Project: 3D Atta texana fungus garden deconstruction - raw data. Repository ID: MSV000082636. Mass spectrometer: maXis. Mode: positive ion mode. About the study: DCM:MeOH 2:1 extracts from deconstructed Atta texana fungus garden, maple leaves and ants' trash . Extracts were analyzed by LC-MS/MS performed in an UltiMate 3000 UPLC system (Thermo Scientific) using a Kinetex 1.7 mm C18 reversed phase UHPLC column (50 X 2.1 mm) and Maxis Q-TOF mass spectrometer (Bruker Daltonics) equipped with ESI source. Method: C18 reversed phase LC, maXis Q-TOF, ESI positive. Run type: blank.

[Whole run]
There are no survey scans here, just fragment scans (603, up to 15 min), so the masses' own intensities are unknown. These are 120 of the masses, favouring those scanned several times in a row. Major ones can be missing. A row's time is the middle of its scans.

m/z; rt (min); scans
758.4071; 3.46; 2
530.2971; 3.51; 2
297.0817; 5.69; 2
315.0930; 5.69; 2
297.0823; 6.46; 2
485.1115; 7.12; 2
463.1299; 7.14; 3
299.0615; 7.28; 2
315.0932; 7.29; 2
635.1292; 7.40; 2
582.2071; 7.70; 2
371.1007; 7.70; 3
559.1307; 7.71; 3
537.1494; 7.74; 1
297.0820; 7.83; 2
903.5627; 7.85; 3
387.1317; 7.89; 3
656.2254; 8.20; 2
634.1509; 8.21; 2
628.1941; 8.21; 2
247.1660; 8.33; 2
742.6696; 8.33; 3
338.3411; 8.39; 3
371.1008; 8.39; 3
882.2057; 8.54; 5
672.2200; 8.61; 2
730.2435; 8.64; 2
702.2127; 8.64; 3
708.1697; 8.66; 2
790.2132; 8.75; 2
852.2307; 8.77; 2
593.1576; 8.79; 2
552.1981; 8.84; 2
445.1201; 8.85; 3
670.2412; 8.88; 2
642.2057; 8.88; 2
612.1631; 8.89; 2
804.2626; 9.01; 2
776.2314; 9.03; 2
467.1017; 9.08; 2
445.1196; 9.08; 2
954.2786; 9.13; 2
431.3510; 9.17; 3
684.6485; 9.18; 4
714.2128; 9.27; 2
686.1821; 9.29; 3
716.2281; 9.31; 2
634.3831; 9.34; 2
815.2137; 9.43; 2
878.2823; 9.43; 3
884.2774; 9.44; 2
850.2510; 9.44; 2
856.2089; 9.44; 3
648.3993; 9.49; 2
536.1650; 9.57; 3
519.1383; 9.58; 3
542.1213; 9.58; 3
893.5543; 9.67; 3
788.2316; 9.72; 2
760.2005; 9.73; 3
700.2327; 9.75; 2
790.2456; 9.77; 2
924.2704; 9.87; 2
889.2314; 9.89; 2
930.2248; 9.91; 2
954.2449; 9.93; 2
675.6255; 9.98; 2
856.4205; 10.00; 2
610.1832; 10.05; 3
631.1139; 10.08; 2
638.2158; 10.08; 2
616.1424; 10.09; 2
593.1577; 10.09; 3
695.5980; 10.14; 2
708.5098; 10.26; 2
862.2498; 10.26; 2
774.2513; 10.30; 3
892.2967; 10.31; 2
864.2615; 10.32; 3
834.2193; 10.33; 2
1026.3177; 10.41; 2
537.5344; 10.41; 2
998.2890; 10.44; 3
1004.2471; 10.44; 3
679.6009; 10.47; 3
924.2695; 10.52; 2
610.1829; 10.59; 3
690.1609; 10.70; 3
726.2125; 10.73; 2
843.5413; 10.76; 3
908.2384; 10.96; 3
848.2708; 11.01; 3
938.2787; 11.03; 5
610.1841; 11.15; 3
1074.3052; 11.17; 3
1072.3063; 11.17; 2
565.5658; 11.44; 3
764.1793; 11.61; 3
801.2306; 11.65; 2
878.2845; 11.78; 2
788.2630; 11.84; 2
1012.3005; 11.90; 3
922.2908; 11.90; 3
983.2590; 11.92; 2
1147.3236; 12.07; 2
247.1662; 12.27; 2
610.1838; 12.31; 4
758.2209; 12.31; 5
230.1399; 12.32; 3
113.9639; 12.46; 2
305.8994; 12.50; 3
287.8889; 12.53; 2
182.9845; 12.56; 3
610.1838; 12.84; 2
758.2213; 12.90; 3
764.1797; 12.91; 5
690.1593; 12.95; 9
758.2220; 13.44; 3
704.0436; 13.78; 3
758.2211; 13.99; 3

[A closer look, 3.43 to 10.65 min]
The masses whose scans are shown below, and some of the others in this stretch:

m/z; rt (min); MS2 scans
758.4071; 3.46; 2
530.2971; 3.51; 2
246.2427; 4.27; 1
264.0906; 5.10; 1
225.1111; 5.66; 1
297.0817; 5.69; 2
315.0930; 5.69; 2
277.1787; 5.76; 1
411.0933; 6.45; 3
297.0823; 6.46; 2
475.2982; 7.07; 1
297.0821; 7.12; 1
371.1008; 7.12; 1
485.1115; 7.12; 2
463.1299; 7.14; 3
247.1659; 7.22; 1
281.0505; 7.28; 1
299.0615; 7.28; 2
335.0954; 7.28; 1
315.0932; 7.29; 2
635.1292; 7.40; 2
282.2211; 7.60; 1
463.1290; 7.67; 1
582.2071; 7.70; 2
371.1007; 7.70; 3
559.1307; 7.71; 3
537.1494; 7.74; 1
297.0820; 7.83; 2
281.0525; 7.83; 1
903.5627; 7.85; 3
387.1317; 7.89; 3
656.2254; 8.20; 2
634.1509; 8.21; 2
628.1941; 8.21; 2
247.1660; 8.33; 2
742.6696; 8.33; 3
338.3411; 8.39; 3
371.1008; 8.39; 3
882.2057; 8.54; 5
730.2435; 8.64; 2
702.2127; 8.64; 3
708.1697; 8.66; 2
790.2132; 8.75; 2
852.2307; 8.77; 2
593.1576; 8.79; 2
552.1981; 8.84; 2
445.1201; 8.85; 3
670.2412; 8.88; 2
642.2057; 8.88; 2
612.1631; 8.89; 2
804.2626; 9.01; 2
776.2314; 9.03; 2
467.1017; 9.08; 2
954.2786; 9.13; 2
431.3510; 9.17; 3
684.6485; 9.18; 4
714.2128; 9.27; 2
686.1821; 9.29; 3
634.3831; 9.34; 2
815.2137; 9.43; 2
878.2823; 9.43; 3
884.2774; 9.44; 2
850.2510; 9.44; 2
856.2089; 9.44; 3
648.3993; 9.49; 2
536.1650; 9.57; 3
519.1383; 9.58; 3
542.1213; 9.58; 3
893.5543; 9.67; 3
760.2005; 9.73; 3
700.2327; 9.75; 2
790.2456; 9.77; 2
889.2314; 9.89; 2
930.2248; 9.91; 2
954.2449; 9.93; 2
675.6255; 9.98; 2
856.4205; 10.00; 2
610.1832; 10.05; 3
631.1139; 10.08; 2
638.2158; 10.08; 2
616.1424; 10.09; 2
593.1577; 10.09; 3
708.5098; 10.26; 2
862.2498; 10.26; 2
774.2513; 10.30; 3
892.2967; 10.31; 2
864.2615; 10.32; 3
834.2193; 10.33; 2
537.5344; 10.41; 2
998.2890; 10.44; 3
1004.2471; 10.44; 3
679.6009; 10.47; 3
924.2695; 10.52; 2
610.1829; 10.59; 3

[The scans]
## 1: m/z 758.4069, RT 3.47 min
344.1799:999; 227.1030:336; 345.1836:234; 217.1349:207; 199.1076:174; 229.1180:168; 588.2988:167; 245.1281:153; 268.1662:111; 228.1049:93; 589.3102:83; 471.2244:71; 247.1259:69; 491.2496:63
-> Likely formula C37H55N7O10 ([M+H]+, ion C37H56N7O10+). Confidence 0.85.
Peak formulas, by exact mass:
- 589.3102: C31H45N2O9+
- 588.2988: C24H42N7O10+
- 491.2496: C24H35N4O7+
- 268.1662: C13H22N3O3+
- 245.1281: C14H17N2O2+
- 229.1180: C10H17N2O4+
- 199.1076: C9H15N2O3+
Structure candidates for C37H55N7O10 [M+H]+, most likely first:
- CC(NC(=O)C(N)C(C)C)C(=O)N1CCCC1C(=O)NC(Cc1ccccc1)C(=O)N1CCCC1C(=O)NC(CCC(=O)O)C(=O)NC(C(=O)O)C(C)C (in silico) 0.22
- other 0.78

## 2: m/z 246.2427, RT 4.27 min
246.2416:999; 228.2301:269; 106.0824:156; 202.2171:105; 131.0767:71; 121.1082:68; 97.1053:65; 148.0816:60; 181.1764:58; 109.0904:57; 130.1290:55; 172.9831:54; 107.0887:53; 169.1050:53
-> Tentative composition C14H32NO2+.

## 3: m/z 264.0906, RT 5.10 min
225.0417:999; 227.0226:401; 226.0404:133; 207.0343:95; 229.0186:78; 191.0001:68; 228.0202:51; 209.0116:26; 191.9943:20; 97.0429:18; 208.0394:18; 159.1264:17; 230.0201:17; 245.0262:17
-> Reads as siloxane background ion. Confidence 0.95.

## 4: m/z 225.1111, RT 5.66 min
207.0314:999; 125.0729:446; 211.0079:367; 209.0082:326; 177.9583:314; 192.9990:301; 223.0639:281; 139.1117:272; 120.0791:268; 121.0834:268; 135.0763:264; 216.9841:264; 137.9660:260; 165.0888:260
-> Losses from the precursor: C3H2O3 to 139.1117. Fragments with one fitting formula: 139.1117 C9H15O+.

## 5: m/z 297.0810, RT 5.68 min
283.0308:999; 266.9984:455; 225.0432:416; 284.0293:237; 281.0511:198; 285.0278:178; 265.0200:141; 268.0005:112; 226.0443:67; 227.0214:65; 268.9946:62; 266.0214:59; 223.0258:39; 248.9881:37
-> Reads as siloxane background ion. This scan alone may not settle the call. Confidence 0.90.

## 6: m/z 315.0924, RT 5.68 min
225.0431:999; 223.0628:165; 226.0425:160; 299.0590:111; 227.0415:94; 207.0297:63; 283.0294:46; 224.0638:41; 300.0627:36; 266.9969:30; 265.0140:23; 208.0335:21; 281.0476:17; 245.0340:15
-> Reads as siloxane background ion. Confidence 0.95.

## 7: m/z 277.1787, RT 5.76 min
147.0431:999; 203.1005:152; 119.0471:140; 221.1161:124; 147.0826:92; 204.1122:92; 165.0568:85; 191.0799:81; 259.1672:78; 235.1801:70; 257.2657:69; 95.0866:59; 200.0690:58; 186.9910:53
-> Likely formula C17H24O3 ([M+H]+, ion C17H25O3+). Confidence 0.80. Class: Cinnamic acids and derivatives.
Peak formulas, by exact mass:
- 221.1161: C13H17O3+
- 147.0431: C9H7O2+
Structure candidates for C17H24O3 [M+H]+, most likely first:
- 2-ethylhexyl 3-(4-hydroxyphenyl)prop-2-enoate, CCCCC(CC)COC(=O)C=Cc1ccc(O)cc1 0.05
- 3-(4-octoxyphenyl)prop-2-enoic acid, CCCCCCCCOc1ccc(C=CC(=O)O)cc1 0.05
- other 0.90

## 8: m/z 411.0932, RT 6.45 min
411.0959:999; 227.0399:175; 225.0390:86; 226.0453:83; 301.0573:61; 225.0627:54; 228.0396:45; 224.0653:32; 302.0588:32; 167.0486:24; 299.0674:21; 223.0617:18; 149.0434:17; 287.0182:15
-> Tentative formulas, best first: C20H16FN4O3S+, score 0.81. If C20H16FN4O3S+: assigned ions: 302.0588 C14H12N3O3S+, 287.0182 C15H8FO3S+, 228.0396 C11H6N3O3+, 227.0399 C8H8FN4OS+, 224.0653 C10H11FN3S+.

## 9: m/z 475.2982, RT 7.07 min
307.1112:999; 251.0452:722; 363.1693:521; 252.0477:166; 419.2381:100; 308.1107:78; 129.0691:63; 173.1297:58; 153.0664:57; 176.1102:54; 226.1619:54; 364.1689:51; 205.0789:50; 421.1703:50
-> Tentative composition C28H44O4P+. This scan alone may not settle the call.

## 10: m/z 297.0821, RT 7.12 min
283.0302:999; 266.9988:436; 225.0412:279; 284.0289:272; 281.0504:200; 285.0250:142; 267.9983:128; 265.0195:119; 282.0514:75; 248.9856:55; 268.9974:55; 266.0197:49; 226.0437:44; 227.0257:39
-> Reads as metal adduct ion. This scan alone may not settle the call. Confidence 0.75.

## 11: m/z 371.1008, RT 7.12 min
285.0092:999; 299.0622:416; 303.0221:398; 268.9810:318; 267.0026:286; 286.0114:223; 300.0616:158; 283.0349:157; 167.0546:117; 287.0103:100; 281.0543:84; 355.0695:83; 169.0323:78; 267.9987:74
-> Reads as siloxane background ion. Confidence 0.95.

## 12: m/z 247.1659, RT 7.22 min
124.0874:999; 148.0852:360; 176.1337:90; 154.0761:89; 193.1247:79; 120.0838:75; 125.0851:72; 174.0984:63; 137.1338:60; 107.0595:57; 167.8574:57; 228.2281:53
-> Tentative composition C12H19N6+. This spectrum alone may not be enough to confirm it. Confidence 0.74.
Peak formulas, by exact mass:
- 124.0874: C6H10N3+
- 107.0595: C6H7N2+

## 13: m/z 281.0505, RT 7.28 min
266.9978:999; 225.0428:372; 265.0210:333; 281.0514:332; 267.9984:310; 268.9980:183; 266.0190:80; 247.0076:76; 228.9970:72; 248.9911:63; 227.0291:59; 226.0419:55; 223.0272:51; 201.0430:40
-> Reads as siloxane background ion. Confidence 0.95.

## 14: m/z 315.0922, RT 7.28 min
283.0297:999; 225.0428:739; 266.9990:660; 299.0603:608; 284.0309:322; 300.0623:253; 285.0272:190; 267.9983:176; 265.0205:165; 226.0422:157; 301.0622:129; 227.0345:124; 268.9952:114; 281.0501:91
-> Reads as siloxane background ion. Confidence 0.95.

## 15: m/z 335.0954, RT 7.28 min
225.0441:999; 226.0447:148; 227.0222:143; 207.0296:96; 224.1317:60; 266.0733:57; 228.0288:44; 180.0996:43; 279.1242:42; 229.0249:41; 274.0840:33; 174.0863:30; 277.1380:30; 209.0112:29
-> Reads as siloxane background ion. Confidence 0.95.

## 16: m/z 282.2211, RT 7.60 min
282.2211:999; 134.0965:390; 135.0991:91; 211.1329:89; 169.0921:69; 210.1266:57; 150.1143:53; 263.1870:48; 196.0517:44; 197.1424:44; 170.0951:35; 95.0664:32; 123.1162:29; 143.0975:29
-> Likely formula C20H27N ([M+H]+, ion C20H28N+). This scan alone may not settle the call. Confidence 0.92.
Peak formulas, by exact mass:
- 282.2211: precursor
- 210.1266: C15H16N+
- 134.0965: C9H12N+
- 123.1162: C9H15+
Structure candidates for C20H27N [M+H]+, most likely first:
- N-phenyl-4-(2,4,4-trimethylpentan-2-yl)aniline, CC(C)(C)CC(C)(C)c1ccc(Nc2ccccc2)cc1 0.29
- DBDPA, CC(C)(C)c1ccc(Nc2ccc(C(C)(C)C)cc2)cc1 0.03
- other 0.68

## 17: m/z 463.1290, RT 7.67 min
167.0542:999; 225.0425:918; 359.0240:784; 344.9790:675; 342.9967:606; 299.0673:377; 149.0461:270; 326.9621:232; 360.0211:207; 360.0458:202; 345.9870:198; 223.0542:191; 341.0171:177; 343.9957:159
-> Reads as siloxane background ion. Confidence 0.95.

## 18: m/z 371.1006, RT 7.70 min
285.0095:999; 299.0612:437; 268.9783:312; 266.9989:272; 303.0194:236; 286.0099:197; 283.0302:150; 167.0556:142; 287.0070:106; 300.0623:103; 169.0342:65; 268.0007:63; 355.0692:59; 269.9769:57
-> Reads as siloxane background ion. Confidence 0.95.

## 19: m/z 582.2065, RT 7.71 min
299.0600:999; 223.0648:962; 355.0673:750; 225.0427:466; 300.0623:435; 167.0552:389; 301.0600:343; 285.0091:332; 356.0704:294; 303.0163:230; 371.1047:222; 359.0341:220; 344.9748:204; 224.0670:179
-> Reads as siloxane background ion. Confidence 0.95.

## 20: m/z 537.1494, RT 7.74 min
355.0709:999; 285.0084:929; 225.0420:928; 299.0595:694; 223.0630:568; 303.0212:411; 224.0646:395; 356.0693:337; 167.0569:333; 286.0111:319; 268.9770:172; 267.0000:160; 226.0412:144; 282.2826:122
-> Reads as siloxane background ion. Confidence 0.95.

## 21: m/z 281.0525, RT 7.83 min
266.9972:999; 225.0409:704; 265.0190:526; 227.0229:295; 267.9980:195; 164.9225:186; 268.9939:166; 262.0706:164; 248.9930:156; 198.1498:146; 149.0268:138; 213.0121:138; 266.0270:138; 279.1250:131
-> Reads as siloxane background ion. Confidence 0.95.

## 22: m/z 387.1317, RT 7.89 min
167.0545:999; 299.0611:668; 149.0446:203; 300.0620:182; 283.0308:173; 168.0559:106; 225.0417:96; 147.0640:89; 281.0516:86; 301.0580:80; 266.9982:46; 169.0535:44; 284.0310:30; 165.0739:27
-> Reads as siloxane background ion. Confidence 0.95.

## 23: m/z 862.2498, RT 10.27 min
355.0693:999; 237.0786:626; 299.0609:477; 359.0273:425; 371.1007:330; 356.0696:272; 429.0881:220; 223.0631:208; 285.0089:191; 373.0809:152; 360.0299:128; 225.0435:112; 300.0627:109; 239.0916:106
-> Reads as siloxane background ion. Confidence 0.95.

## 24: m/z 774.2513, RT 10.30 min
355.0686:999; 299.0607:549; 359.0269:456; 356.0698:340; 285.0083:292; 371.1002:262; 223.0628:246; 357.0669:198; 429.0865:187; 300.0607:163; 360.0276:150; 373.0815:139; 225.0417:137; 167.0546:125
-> Reads as siloxane background ion. Confidence 0.95.

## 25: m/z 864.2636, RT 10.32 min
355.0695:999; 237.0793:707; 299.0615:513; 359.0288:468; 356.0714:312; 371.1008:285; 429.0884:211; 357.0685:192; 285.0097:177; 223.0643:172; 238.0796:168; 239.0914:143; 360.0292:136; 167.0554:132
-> Reads as siloxane background ion. Confidence 0.95.

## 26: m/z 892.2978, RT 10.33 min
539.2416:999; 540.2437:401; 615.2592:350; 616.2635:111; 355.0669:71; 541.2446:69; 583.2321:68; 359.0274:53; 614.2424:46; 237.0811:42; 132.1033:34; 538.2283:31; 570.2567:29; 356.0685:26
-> Reads as siloxane background ion. This scan alone may not settle the call. Confidence 0.93.

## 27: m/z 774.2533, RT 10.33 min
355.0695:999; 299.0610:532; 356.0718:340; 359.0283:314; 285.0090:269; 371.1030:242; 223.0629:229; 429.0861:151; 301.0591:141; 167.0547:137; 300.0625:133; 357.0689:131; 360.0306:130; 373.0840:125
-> Reads as siloxane background ion. Confidence 0.95.

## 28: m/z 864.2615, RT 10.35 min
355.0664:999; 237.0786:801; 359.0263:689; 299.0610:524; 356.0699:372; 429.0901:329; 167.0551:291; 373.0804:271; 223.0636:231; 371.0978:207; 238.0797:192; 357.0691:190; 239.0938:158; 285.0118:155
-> Reads as siloxane background ion. Confidence 0.95.

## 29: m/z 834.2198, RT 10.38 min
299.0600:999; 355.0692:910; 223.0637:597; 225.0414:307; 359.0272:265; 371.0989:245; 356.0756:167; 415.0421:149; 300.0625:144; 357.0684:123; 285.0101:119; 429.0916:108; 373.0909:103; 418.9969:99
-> Reads as siloxane background ion. Confidence 0.95.

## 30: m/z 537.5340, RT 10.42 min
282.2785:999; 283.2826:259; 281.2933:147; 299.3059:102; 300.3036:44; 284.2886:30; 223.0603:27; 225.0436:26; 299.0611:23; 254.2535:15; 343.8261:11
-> Tentatively N-[2-(hexadecanoylamino)ethyl]hexadecanamide, CCCCCCCCCCCCCCCC(=O)NCCNC(=O)CCCCCCCCCCCCCCC or a related isomer (C34H68N2O2, [M+H]+). Confidence 0.68. Class: Fatty Acyls.
Peak formulas, by exact mass:
- 299.3059: C18H39N2O+
- 282.2785: C18H36NO+

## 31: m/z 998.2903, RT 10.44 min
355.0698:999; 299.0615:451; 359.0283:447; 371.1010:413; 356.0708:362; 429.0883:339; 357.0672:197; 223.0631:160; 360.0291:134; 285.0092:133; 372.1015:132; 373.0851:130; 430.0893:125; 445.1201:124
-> Reads as siloxane background ion. Confidence 0.95.

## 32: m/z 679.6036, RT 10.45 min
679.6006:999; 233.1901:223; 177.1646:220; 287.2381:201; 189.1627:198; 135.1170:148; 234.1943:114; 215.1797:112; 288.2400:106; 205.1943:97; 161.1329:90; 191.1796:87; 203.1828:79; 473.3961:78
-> Tentative composition C46H79O3+. This scan alone may not settle the call. Confidence 0.66.
Peak formulas, by exact mass:
- 679.6006: precursor
- 473.3961: C31H53O3+
- 287.2381: C20H31O+
- 233.1901: C16H25O+
- 215.1797: C16H23+
- 205.1943: C15H25+
- 191.1796: C14H23+
- 189.1627: C14H21+
- 177.1646: C13H21+
- 161.1329: C12H17+
- 135.1170: C10H15+

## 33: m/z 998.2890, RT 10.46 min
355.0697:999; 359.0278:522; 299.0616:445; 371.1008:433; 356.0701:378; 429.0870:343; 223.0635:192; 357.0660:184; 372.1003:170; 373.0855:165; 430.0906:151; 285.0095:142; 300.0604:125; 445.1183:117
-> Reads as siloxane background ion. Confidence 0.95.

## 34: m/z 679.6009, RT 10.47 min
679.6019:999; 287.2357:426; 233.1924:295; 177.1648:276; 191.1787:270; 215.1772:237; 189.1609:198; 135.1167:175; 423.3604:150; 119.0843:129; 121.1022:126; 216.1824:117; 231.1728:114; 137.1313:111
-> Tentative composition C46H79O3+. This scan alone may not settle the call.

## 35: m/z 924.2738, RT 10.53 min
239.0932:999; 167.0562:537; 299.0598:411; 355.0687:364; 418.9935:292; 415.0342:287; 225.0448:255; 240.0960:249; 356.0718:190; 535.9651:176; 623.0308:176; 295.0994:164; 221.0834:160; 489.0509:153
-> Reads as siloxane background ion. Confidence 0.95.

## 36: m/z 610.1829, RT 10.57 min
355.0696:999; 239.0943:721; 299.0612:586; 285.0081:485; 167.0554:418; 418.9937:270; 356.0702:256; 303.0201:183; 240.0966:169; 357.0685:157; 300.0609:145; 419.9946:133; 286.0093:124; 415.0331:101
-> Reads as siloxane background ion. Confidence 0.95.

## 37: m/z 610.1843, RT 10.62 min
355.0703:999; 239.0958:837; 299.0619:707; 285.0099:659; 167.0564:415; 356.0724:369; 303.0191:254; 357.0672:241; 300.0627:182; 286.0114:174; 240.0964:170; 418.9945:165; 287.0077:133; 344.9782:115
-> Reads as siloxane background ion. Confidence 0.95.

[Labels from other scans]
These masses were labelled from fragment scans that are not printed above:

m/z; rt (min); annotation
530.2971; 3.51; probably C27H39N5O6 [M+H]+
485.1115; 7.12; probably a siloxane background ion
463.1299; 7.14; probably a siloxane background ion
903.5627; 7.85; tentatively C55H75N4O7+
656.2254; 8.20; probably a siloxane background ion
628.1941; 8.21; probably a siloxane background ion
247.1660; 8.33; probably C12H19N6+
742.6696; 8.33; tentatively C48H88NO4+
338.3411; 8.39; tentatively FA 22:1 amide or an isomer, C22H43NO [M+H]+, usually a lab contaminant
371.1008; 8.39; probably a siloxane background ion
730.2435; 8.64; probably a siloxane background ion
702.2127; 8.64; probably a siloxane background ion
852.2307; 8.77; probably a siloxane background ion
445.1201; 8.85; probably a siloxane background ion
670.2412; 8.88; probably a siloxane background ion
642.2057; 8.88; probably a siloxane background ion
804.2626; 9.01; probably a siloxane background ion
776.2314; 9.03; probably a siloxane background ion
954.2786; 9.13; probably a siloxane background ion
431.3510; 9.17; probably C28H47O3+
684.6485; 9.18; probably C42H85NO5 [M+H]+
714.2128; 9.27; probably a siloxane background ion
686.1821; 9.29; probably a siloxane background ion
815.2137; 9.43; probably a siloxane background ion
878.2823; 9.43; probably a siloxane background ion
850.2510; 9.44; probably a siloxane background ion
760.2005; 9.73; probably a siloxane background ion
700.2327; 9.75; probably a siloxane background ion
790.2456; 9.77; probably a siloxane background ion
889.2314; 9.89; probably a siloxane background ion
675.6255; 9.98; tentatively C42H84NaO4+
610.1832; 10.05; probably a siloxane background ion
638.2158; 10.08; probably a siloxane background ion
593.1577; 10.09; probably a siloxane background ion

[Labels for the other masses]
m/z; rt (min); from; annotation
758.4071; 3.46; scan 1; probably C37H55N7O10 [M+H]+
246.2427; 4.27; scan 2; tentatively C14H32NO2+
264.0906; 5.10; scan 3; probably a siloxane background ion
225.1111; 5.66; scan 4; unassigned
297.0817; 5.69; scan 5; probably a siloxane background ion
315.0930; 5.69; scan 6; probably a siloxane background ion
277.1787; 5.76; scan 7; probably C17H24O3 [M+H]+
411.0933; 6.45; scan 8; unassigned
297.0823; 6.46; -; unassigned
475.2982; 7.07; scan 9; tentatively C28H44O4P+
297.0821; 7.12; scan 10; probably a metal adduct ion
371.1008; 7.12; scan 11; probably a siloxane background ion
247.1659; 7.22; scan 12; tentatively C12H19N6+
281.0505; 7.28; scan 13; probably a siloxane background ion
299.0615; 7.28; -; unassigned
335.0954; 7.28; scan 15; probably a siloxane background ion
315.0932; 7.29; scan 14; probably a siloxane background ion
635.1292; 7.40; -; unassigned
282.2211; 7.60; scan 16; probably C20H27N [M+H]+
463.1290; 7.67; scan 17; probably a siloxane background ion
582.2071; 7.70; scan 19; probably a siloxane background ion
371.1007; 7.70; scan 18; probably a siloxane background ion
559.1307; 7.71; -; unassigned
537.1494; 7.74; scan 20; probably a siloxane background ion
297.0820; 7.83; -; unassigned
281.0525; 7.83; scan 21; probably a siloxane background ion
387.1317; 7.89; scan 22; probably a siloxane background ion
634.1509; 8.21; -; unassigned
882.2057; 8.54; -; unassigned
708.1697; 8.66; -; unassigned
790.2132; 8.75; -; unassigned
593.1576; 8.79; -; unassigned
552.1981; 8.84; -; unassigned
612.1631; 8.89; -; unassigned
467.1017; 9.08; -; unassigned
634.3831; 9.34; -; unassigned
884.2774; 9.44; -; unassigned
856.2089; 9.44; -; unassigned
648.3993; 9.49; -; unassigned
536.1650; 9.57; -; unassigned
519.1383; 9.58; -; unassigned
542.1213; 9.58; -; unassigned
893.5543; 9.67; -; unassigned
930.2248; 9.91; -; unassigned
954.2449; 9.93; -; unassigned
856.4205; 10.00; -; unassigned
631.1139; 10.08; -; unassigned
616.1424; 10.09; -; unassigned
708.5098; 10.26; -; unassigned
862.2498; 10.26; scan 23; probably a siloxane background ion
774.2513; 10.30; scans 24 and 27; probably a siloxane background ion
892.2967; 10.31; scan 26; probably a siloxane background ion
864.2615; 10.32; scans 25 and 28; probably a siloxane background ion
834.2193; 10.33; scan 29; probably a siloxane background ion
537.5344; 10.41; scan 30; tentatively N-[2-(hexadecanoylamino)ethyl]hexadecanamide or an isomer, C34H68N2O2 [M+H]+, usually a lab contaminant
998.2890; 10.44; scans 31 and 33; probably a siloxane background ion
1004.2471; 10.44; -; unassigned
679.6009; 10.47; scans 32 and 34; tentatively C46H79O3+
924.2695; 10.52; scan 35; probably a siloxane background ion
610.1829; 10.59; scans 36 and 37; probably a siloxane background ion